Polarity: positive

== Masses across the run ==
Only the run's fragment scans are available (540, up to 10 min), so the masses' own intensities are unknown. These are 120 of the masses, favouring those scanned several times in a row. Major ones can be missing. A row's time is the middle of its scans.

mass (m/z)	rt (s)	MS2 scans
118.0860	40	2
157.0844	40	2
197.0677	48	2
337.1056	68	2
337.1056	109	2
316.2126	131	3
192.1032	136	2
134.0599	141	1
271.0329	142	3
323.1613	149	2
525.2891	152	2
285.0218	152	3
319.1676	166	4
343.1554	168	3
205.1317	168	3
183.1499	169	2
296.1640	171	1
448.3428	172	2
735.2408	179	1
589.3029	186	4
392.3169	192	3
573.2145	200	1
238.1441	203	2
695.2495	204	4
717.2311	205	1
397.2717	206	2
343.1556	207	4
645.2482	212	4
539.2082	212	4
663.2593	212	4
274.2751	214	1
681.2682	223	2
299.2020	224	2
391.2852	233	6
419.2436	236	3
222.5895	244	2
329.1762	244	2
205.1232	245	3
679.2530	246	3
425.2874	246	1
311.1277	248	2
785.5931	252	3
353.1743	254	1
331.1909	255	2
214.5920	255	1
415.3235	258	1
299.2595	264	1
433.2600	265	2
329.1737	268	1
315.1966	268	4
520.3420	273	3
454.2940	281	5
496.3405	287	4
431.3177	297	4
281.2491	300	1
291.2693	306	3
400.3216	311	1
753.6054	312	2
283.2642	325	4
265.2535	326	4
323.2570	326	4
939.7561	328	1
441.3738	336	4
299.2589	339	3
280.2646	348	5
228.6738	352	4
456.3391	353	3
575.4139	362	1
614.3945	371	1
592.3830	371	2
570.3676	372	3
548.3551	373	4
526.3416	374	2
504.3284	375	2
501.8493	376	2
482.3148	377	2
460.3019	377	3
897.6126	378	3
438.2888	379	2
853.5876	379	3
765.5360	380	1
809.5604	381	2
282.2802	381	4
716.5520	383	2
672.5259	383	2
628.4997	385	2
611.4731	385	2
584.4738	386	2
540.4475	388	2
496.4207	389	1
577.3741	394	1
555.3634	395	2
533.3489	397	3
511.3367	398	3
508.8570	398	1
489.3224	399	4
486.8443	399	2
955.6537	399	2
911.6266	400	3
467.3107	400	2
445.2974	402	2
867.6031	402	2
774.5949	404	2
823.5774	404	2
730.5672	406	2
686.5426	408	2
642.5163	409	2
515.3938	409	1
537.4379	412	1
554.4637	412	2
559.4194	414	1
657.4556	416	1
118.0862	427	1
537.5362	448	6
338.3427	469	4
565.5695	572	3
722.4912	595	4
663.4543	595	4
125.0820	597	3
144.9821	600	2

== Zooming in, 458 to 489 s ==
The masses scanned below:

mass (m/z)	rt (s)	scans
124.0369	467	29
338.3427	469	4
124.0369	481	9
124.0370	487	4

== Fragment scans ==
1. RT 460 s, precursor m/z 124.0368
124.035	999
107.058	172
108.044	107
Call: Best ion formula, uncertain: C4H7NNaO2+. This scan alone may not settle the call.

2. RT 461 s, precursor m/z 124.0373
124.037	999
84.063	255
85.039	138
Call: Best ion formula, uncertain: C4H7NNaO2+. This scan alone may not settle the call.

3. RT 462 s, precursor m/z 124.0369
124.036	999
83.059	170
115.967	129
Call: Best ion formula, uncertain: C4H7NNaO2+. This scan alone may not settle the call.

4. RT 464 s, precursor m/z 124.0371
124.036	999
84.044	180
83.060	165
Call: Best ion formula, uncertain: C4H7NNaO2+. This scan alone may not settle the call.
Peak formulas, by exact mass:
- m/z 124.036 precursor
- m/z 84.044 C4H6NO+ (loss of HNaO)

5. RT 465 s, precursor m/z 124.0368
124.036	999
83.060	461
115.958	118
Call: Best ion formula, uncertain: C4H7NNaO2+. This scan alone may not settle the call.

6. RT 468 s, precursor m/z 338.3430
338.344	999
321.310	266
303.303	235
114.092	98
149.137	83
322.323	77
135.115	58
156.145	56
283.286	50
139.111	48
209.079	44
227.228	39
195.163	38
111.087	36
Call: Ion formula C22H44NO+; adduct and structure open.

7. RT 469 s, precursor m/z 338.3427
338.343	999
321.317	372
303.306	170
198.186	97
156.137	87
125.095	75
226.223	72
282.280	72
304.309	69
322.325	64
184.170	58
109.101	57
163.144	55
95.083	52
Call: Ion formula C22H44NO+; adduct and structure open. This scan alone may not settle the call.

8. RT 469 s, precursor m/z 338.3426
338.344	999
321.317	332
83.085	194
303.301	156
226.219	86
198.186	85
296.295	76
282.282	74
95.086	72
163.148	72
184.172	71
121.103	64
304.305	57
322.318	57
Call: Mass differences fit NH3 to 321.317, C3H6 to 296.295. Fragments with one fitting formula: 95.086 C7H11+, 83.085 C6H11+. No formula scored well. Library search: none.

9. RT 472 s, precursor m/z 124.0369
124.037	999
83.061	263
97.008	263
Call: Best ion formula, uncertain: C4H7NNaO2+. This scan alone may not settle the call.

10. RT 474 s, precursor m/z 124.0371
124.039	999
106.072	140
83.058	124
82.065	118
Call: Best ion formula, uncertain: C4H7NNaO2+. This scan alone may not settle the call.

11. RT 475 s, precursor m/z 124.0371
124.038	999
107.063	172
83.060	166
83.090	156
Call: Best ion formula, uncertain: C4H7NNaO2+. This scan alone may not settle the call.

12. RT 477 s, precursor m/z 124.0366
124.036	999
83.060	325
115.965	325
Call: Best ion formula, uncertain: C4H7NNaO2+. This scan alone may not settle the call.

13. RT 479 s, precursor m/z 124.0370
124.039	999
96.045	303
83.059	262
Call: Best ion formula, uncertain: C4H7NNaO2+. This scan alone may not settle the call.

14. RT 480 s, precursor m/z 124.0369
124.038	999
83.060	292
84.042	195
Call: Best ion formula, uncertain: C4H7NNaO2+. This scan alone may not settle the call.

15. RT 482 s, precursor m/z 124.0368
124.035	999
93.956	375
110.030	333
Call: Best ion formula, uncertain: C4H7NNaO2+. This scan alone may not settle the call.

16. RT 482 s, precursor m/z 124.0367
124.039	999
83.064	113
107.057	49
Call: Best ion formula, uncertain: C4H7NNaO2+. This scan alone may not settle the call.

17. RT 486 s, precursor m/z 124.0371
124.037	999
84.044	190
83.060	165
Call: Best ion formula, uncertain: C4H7NNaO2+. This scan alone may not settle the call.
Peak formulas, by exact mass:
- m/z 124.037 precursor
- m/z 84.044 C4H6NO+ (loss of HNaO)

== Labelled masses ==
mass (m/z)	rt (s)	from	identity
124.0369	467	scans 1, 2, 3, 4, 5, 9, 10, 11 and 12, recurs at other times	tentatively C4H7NNaO2+ (perhaps background, or a peak's tail)
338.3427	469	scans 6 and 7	probably C22H44NO+
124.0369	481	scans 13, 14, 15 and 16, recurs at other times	tentatively C4H7NNaO2+ (perhaps background, or a peak's tail)
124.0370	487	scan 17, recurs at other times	tentatively C4H7NNaO2+ (perhaps background, or a peak's tail)